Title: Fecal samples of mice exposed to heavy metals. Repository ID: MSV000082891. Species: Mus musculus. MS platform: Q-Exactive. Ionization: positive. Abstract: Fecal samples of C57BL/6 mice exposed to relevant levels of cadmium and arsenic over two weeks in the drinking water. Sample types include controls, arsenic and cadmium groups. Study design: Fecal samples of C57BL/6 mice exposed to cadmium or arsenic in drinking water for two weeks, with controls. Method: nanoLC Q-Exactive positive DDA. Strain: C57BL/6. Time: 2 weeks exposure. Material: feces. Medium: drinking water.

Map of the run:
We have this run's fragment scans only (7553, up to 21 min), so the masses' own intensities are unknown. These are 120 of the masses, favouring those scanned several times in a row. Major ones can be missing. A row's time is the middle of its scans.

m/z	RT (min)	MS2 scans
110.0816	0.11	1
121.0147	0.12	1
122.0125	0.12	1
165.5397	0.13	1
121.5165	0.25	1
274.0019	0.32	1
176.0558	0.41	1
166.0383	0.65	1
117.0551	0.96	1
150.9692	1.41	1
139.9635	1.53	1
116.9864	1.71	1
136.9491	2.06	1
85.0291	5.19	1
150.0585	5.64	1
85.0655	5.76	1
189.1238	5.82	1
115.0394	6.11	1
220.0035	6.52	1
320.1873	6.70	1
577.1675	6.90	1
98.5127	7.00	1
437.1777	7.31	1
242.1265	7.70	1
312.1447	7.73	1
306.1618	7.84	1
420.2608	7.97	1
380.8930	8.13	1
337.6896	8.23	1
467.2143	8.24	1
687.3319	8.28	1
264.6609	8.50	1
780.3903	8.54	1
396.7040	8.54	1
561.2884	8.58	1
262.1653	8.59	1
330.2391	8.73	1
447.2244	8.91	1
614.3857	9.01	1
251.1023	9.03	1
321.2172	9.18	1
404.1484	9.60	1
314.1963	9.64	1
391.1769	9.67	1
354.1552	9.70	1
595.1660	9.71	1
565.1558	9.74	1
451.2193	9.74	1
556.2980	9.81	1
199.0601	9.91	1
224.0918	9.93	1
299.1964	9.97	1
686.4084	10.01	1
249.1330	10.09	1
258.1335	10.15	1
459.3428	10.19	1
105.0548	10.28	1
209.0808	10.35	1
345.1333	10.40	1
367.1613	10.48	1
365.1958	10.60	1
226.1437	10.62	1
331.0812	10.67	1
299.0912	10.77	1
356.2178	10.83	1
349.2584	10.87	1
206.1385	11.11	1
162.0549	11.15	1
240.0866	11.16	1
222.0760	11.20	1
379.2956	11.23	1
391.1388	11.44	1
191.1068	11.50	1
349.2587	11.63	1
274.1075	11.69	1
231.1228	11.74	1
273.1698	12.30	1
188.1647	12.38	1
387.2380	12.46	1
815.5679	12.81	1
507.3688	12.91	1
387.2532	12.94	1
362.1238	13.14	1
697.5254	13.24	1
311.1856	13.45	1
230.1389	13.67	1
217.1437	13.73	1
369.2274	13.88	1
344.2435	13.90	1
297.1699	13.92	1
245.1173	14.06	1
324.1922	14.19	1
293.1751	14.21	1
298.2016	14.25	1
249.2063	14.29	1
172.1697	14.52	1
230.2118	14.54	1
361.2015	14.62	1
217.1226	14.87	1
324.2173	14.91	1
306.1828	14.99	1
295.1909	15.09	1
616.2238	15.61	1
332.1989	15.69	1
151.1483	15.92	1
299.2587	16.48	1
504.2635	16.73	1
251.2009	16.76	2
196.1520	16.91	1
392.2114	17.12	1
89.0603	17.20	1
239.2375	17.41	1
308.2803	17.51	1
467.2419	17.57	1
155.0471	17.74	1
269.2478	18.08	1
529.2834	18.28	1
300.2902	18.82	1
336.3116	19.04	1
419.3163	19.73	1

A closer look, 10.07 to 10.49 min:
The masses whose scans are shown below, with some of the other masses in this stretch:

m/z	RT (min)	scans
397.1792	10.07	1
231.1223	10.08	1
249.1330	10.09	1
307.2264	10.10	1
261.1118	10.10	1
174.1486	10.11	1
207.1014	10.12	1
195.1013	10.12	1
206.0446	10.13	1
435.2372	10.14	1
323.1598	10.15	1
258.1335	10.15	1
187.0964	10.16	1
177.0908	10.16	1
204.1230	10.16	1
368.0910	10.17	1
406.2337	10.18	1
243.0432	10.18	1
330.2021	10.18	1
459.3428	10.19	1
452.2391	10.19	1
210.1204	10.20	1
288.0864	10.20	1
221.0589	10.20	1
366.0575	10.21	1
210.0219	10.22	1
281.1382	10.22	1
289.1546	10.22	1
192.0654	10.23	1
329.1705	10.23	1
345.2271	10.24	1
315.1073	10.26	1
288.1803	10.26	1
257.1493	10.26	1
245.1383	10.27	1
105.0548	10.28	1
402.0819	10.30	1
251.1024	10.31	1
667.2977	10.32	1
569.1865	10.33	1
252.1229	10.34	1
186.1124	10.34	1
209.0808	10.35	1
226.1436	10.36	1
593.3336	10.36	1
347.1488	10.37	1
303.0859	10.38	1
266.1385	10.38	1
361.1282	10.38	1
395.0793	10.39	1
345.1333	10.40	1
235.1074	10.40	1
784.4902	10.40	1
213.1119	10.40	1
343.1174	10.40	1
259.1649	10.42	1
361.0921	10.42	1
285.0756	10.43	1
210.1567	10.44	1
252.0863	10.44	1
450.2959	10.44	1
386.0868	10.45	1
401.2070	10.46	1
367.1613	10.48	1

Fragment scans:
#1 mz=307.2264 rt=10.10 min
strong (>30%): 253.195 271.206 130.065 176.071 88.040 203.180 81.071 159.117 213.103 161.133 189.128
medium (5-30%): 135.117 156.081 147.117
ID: Ion C19H31O3+, likely [M+H]+ of C19H30O3; structure open. Estimated probability 0.91.
Annotated peaks:
- 81.071: C6H9+
- 135.117: C10H15+
- 147.117: C11H15+
- 159.117: C12H15+
- 161.133: C12H17+
- 189.128: C13H17O+
- 203.180: C15H23+
- 253.195: C19H25+ loss of 3 H2O
- 271.206: C19H27O+ loss of 2 H2O

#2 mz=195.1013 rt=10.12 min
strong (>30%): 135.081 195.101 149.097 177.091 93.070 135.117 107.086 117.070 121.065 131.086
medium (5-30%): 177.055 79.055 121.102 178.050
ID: Ion formula C11H15O3+; adduct and structure open. Estimated probability 1.00.
Annotated peaks:
- 79.055: C6H7+
- 93.070: C7H9+
- 107.086: C8H11+ loss of C3H4O3
- 117.070: C9H9+ loss of C2H6O3
- 121.065: C8H9O+ loss of C3H6O2
- 121.102: C9H13+ loss of C2H2O3
- 131.086: C10H11+ loss of CH2O2 + H2O
- 135.081: C9H11O+ loss of C2H4O2
- 149.097: C10H13O+ loss of CH2O2
- 177.091: C11H13O2+ loss of H2O
- 195.101: C11H15O3+ precursor

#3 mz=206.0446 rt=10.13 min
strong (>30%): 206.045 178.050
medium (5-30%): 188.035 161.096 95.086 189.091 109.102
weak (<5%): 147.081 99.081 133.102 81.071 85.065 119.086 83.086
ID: Ion C10H8NO4+, likely [M+H]+ of C10H7NO4; structure open. Estimated probability 0.94.
Annotated peaks:
- 178.050: C9H8NO3+ loss of CO
- 188.035: C10H6NO3+ loss of H2O
- 206.045: C10H8NO4+ precursor

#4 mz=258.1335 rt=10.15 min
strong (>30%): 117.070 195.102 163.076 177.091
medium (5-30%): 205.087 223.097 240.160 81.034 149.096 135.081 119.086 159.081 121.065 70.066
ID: Ion formula C12H20NO5+; adduct and structure open. Estimated probability 1.00.
Annotated peaks:
- 81.034: C5H5O+
- 117.070: C9H9+
- 119.086: C9H11+
- 121.065: C8H9O+
- 135.081: C9H11O+
- 149.096: C10H13O+
- 159.081: C11H11O+
- 163.076: C10H11O2+
- 177.091: C11H13O2+
- 195.102: C11H15O3+ loss of CH5NO2
- 205.087: C12H13O3+ loss of 2 H2O + NH3
- 223.097: C12H15O4+ loss of H2O + NH3

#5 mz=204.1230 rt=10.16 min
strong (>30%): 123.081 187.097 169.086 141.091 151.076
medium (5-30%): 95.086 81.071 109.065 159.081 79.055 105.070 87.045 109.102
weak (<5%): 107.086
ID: Ion C9H18NO4+, likely [M+NH4]+ of C9H14O4; structure open. Estimated probability 0.95.
Annotated peaks:
- 79.055: C6H7+
- 81.071: C6H9+
- 87.045: C4H7O2+
- 95.086: C7H11+
- 105.070: C8H9+
- 107.086: C8H11+
- 109.065: C7H9O+
- 109.102: C8H13+ loss of CH5NO4
- 123.081: C8H11O+
- 141.091: C8H13O2+ loss of CH5NO2
- 151.076: C9H11O2+ loss of 2 H2O + NH3
- 169.086: C9H13O3+ loss of H2O + NH3
- 187.097: C9H15O4+ loss of NH3

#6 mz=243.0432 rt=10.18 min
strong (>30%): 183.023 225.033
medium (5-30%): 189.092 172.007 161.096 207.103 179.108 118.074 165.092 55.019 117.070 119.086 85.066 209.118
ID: Losses from the precursor: H2O to 225.033, C2H4O2 to 183.023. Candidate ion formulas, none certain: C9H11N2O4S+ 0.75. Top candidate: [M+H]+ of C9H10N2O4S. Under C9H11N2O4S+: fragments: 225.033 C9H9N2O3S+, 183.023 C7H7N2O2S+, 172.007 C6H6NO3S+, 119.086 C9H11+, 117.070 C9H9+, 85.066 C5H9O+, 55.019 C3H3O+. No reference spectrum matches.

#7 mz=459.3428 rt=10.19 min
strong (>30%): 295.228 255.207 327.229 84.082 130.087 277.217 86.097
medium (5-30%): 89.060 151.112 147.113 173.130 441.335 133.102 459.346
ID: Ion C24H47N2O6+, likely [M+H]+ of C24H46N2O6; structure open. Estimated probability 0.72.
Annotated peaks:
- 84.082: C5H10N+
- 86.097: C5H12N+
- 130.087: C6H12NO2+
- 133.102: C10H13+
- 147.113: C6H15N2O2+
- 151.112: C10H15O+
- 173.130: C8H17N2O2+
- 255.207: C14H27N2O2+
- 295.228: C18H31O3+
- 327.229: C17H31N2O4+
- 441.335: C24H45N2O5+ loss of H2O
- 459.346: C24H47N2O6+ precursor

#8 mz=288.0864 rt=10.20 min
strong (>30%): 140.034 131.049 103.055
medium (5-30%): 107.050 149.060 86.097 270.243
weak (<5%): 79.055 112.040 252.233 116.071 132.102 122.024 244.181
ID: Ion C15H14NO5+, likely [M+H]+ of C15H13NO5; structure open. Estimated probability 0.95.
Annotated peaks:
- 79.055: C6H7+
- 103.055: C8H7+
- 107.050: C7H7O+
- 131.049: C9H7O+
- 140.034: C6H6NO3+
- 149.060: C9H9O2+
Ranked candidates for C15H13NO5 [M+H]+:
- O=C(OC(Cc1ccccc1)C(=O)O)c1cccnc1O (in silico) 17%
- O=C(O)c1ccc(=O)n(C(Cc2ccccc2)C(=O)O)c1 10%
- other 73%

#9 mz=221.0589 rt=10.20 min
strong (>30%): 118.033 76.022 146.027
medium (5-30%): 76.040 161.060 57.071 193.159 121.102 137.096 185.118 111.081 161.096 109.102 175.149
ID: Ion C7H13N2O4S+, likely [M+H]+ of C7H12N2O4S; structure open. Estimated probability 0.79.
Annotated peaks:
- 57.071: C4H9+
- 76.022: C2H6NS+
- 76.040: C2H6NO2+
- 111.081: C7H11O+
- 118.033: C4H8NOS+
- 146.027: C5H8NO2S+ loss of C2H5NO2

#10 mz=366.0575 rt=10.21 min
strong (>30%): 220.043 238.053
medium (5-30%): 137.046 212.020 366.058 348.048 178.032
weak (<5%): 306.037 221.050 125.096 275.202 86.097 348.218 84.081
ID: Candidate ion formulas, none certain: C15H16N3O4S2+ 0.52. Top candidate: [M+H]+ of C15H15N3O4S2. Under C15H16N3O4S2+: fragment formulas: 348.048 C15H14N3O3S2+, 238.053 C11H12NO3S+, 220.043 C11H10NO2S+, 212.020 C9H10NOS2+, 178.032 C9H8NOS+. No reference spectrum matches.

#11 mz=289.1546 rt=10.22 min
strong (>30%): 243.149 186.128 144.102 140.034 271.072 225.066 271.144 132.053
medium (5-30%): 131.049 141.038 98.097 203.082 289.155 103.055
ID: Ion C16H21N2O3+, likely [M+H]+ of C16H20N2O3; structure open. A better scan would help confirm this. Estimated probability 0.85.
Annotated peaks:
- 98.097: C6H12N+
- 103.055: C8H7+
- 131.049: C9H7O+
- 140.034: C6H6NO3+
- 144.102: C7H14NO2+
- 186.128: C13H16N+
- 203.082: C11H11N2O2+ loss of C5H10O
- 243.149: C15H19N2O+ loss of CH2O2
- 271.144: C16H19N2O2+ loss of H2O
- 289.155: C16H21N2O3+ precursor

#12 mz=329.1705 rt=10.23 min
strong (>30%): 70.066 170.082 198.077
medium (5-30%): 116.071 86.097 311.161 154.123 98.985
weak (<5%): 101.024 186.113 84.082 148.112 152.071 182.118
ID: Ion C15H25N2O6+, likely [M+H]+ of C15H24N2O6; structure open. Estimated probability 0.98. Class: Carboxylic acids and derivatives.
Annotated peaks:
- 70.066: C4H8N+
- 86.097: C5H12N+
- 101.024: C4H5O3+
- 116.071: C5H10NO2+
- 154.123: C9H16NO+
- 170.082: C8H12NO3+
- 186.113: C9H16NO3+
- 198.077: C9H12NO4+
- 311.161: C15H23N2O5+ loss of H2O

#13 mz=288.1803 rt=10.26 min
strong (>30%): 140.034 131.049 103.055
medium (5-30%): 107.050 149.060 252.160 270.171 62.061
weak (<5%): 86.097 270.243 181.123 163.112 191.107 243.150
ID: Ion C14H26NO5+, likely [M+H]+ of C14H25NO5; structure open. A better scan would help confirm this. Estimated probability 0.70.
Annotated peaks:
- 62.061: C2H8NO+
- 86.097: C5H12N+
- 103.055: C8H7+
- 107.050: C7H7O+
- 131.049: C9H7O+
- 140.034: C6H6NO3+
- 149.060: C9H9O2+
- 252.160: C14H22NO3+ loss of 2 H2O
- 270.171: C14H24NO4+ loss of H2O
Ranked candidates for C14H25NO5 [M+H]+:
- O=C(O)CCCCCCCC(=O)CCC(=O)NCCO 10%
- other 90%

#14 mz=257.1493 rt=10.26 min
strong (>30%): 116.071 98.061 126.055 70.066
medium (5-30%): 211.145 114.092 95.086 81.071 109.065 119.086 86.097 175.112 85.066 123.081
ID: Level 4: C12H20N2O4 | [M+H]+.
Annotated peaks:
- 70.066: C4H8N+
- 81.071: C6H9+
- 85.066: C5H9O+
- 86.097: C5H12N+
- 95.086: C7H11+
- 98.061: C5H8NO+
- 109.065: C7H9O+
- 114.092: C6H12NO+
- 116.071: C5H10NO2+
- 119.086: C9H11+
- 123.081: C8H11O+
- 126.055: C6H8NO2+
- 211.145: C11H19N2O2+ loss of CH2O2

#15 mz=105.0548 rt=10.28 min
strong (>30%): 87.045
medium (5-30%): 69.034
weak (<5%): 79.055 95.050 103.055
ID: Ion C4H9O3+, likely [M+H]+ of C4H8O3; structure open. Estimated probability 0.73.
Annotated peaks:
- 69.034: C4H5O+ loss of 2 H2O
- 87.045: C4H7O2+ loss of H2O

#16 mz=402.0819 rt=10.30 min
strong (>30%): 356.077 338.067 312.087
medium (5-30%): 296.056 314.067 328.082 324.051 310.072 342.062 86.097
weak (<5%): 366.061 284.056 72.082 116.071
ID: Ion formula C19H16NO9+; adduct and structure open. Estimated probability 0.96.
Annotated peaks:
- 296.056: C16H10NO5+
- 310.072: C17H12NO5+ loss of C2H4O4
- 312.087: C17H14NO5+ loss of C2H2O4
- 314.067: C16H12NO6+ loss of C3H4O3
- 324.051: C17H10NO6+ loss of C2H6O3
- 328.082: C17H14NO6+ loss of C2H2O3
- 338.067: C18H12NO6+ loss of CH2O2 + H2O
- 342.062: C17H12NO7+ loss of C2H4O2
- 356.077: C18H14NO7+ loss of CH2O2
- 366.061: C19H12NO7+ loss of 2 H2O

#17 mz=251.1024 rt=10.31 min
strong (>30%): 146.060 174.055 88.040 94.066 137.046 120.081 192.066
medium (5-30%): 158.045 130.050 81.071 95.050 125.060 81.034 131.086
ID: Best ion formula, uncertain: C12H15N2O4+. A better scan would help confirm this. Estimated probability 0.66.
Annotated peaks:
- 81.034: C5H5O+
- 81.071: C6H9+
- 88.040: C3H6NO2+
- 94.066: C6H8N+
- 95.050: C6H7O+
- 120.081: C8H10N+
- 125.060: C7H9O2+
- 130.050: C5H8NO3+
- 131.086: C10H11+
- 146.060: C9H8NO+
- 158.045: C6H8NO4+ loss of C6H7N
- 174.055: C10H8NO2+ loss of C2H7NO2
- 192.066: C10H10NO3+ loss of C2H5NO

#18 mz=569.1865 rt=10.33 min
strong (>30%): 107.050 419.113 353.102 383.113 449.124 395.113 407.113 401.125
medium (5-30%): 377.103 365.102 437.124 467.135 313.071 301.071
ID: Ion C26H33O14+, likely [M+H]+ of C26H32O14; structure open. Estimated probability 0.96.
Annotated peaks:
- 107.050: C7H7O+
- 301.071: C16H13O6+
- 313.071: C17H13O6+
- 401.125: C21H21O8+
- 407.113: C23H19O7+
- 419.113: C24H19O7+
- 437.124: C24H21O8+
- 449.124: C25H21O8+
- 467.135: C25H23O9+

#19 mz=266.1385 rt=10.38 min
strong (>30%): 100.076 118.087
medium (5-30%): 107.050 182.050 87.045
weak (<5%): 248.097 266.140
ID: Ion formula C14H20NO4+; adduct and structure open. Estimated probability 1.00.
Annotated peaks:
- 87.045: C4H7O2+
- 100.076: C5H10NO+
- 107.050: C7H7O+
- 118.087: C5H12NO2+
- 266.140: C14H20NO4+ precursor

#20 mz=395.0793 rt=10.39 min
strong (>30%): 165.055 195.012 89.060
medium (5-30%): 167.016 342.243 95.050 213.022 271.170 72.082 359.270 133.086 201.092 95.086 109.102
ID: Small ions: 109.102 C8H13+, 95.086 C7H11+, 95.050 C6H7O+, 89.060 C4H9O2+, 72.082 C4H10N+. Commonly read as 89.060 (polyethylene glycol unit), though other structures fit. No confident formula. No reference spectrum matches.

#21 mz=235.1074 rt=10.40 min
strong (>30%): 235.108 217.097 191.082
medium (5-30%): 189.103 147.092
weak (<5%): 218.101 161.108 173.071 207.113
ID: Ion formula C12H15N2O3+; adduct and structure open. Estimated probability 1.00.
Annotated peaks:
- 147.092: C9H11N2+ loss of C3H4O3
- 189.103: C11H13N2O+ loss of CH2O2
- 191.082: C10H11N2O2+ loss of C2H4O
- 217.097: C12H13N2O2+ loss of H2O
- 235.108: C12H15N2O3+ precursor

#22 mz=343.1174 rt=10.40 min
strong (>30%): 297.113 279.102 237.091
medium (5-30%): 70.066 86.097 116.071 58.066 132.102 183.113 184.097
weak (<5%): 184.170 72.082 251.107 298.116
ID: Likely metal adduct ion. Estimated probability 0.54.

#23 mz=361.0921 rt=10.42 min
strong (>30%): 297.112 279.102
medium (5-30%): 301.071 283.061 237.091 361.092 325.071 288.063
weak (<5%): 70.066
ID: Best ion formula, uncertain: C18H17O8+.

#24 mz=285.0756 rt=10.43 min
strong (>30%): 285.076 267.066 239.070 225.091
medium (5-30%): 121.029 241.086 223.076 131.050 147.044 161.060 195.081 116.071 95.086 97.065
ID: Ion formula C16H13O5+; adduct and structure open. Estimated probability 0.99.
Annotated peaks:
- 121.029: C7H5O2+
- 131.050: C9H7O+
- 147.044: C9H7O2+
- 161.060: C10H9O2+
- 195.081: C14H11O+ loss of C2H2O4
- 223.076: C15H11O2+ loss of CH2O3
- 239.070: C15H11O3+ loss of CH2O2
- 241.086: C15H13O3+ loss of CO2
- 267.066: C16H11O4+ loss of H2O
- 285.076: C16H13O5+ precursor

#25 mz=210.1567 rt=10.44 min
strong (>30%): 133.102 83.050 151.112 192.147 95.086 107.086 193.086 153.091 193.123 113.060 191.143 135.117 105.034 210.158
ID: Ion C13H21O2+, likely [M+H]+ of C13H20O2; structure open. What was isolated is the M+1 isotope of that ion. Estimated probability 0.74.

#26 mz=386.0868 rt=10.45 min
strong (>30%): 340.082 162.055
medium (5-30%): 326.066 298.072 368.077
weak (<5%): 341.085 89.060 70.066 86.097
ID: Losses from the precursor: CH2O2 to 340.082, C2H4O2 to 326.066. Candidate ion formulas, none certain: C19H16NO8+ 0.89. Top candidate: [M+H]+ of C19H15NO8. Under C19H16NO8+: peaks explained: 368.077 C19H14NO7+, 340.082 C18H14NO6+, 326.066 C17H12NO6+, 298.072 C16H12NO5+, 162.055 C9H8NO2+. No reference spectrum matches.

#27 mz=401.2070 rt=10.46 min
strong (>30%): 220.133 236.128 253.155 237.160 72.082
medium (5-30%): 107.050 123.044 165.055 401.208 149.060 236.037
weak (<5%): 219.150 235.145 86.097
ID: Ion C22H29N2O5+, likely [M+H]+ of C22H28N2O5; structure open. Estimated probability 0.96. Class: Phenols.
Annotated peaks:
- 72.082: C4H10N+
- 107.050: C7H7O+
- 123.044: C7H7O2+
- 149.060: C9H9O2+
- 165.055: C9H9O3+
- 220.133: C13H18NO2+
- 236.128: C13H18NO3+
- 237.160: C13H21N2O2+
- 253.155: C13H21N2O3+
- 401.208: C22H29N2O5+ precursor
Ranked candidates for C22H28N2O5 [M+H]+:
- O=C(CCc1ccc(O)cc1)NCCCCNC(=O)CCc1ccc(O)c(O)c1 (in silico) 22%
- other 78%

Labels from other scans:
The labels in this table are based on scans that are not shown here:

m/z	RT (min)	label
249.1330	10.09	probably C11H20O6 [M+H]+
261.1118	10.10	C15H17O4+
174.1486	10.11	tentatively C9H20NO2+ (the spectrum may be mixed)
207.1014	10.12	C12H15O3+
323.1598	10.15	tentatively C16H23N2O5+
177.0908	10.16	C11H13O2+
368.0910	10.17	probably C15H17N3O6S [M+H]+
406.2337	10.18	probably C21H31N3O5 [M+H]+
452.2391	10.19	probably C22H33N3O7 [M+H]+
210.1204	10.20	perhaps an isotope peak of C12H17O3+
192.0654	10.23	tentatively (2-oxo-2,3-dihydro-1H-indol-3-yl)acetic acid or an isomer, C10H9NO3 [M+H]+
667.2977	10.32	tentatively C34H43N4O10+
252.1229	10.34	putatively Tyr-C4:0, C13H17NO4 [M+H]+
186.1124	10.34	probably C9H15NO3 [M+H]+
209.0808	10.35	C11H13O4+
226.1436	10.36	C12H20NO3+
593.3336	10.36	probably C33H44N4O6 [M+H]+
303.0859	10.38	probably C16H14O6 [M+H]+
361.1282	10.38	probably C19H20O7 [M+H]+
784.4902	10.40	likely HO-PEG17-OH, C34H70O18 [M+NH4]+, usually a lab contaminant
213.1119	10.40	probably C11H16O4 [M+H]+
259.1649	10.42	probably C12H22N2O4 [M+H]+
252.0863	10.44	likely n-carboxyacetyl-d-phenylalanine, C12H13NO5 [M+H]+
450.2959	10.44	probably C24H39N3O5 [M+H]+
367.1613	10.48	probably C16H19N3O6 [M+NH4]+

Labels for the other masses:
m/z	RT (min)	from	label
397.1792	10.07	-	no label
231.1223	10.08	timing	probably [M+H-H2O]+ of the molecule that gives 249.1330 (C11H20O6)
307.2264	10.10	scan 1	probably C19H30O3 [M+H]+
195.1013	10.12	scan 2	C11H15O3+
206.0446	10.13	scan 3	probably C10H7NO4 [M+H]+
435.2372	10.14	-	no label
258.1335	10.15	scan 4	C12H20NO5+
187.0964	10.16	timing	probably [M+H]+ of the molecule that gives 204.1230 (C9H14O4)
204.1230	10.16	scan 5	probably C9H14O4 [M+NH4]+
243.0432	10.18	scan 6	no label
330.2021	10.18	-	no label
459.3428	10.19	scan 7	probably C24H46N2O6 [M+H]+
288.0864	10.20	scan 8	probably C15H13NO5 [M+H]+
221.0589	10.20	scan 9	probably C7H12N2O4S [M+H]+
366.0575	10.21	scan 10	no label
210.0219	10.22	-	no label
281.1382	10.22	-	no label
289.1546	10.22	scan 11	probably C16H20N2O3 [M+H]+
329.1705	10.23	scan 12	probably C15H24N2O6 [M+H]+
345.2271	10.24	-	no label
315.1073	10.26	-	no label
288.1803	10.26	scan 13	probably C14H25NO5 [M+H]+
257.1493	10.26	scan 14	probably C12H20N2O4 [M+H]+
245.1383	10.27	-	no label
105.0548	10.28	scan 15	probably C4H8O3 [M+H]+
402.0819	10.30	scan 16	C19H16NO9+
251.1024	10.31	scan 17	tentatively C12H15N2O4+
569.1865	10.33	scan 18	probably C26H32O14 [M+H]+
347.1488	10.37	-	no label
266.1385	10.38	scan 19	C14H20NO4+
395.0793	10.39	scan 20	no label
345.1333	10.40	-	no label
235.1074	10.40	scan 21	C12H15N2O3+
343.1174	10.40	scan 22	probably a metal adduct ion
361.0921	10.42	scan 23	tentatively C18H17O8+
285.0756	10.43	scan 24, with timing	probably [M+H-H2O]+ of the molecule that gives 303.0859 (C16H14O6)
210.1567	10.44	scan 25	perhaps an isotope peak of C13H21O2+
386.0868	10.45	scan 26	no label
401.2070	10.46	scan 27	probably C22H28N2O5 [M+H]+

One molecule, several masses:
- At 10.09 min, 2 masses probably come from one molecule, C11H20O6: 249.1330 [M+H]+ and 231.1223 [M+H-H2O]+.
- At 10.16 min, 2 masses probably come from one molecule, C9H14O4: 204.1230 [M+NH4]+ and 187.0964 [M+H]+.
- At 10.38 min, 2 masses probably come from one molecule, C16H14O6: 303.0859 [M+H]+ and 285.0756 [M+H-H2O]+.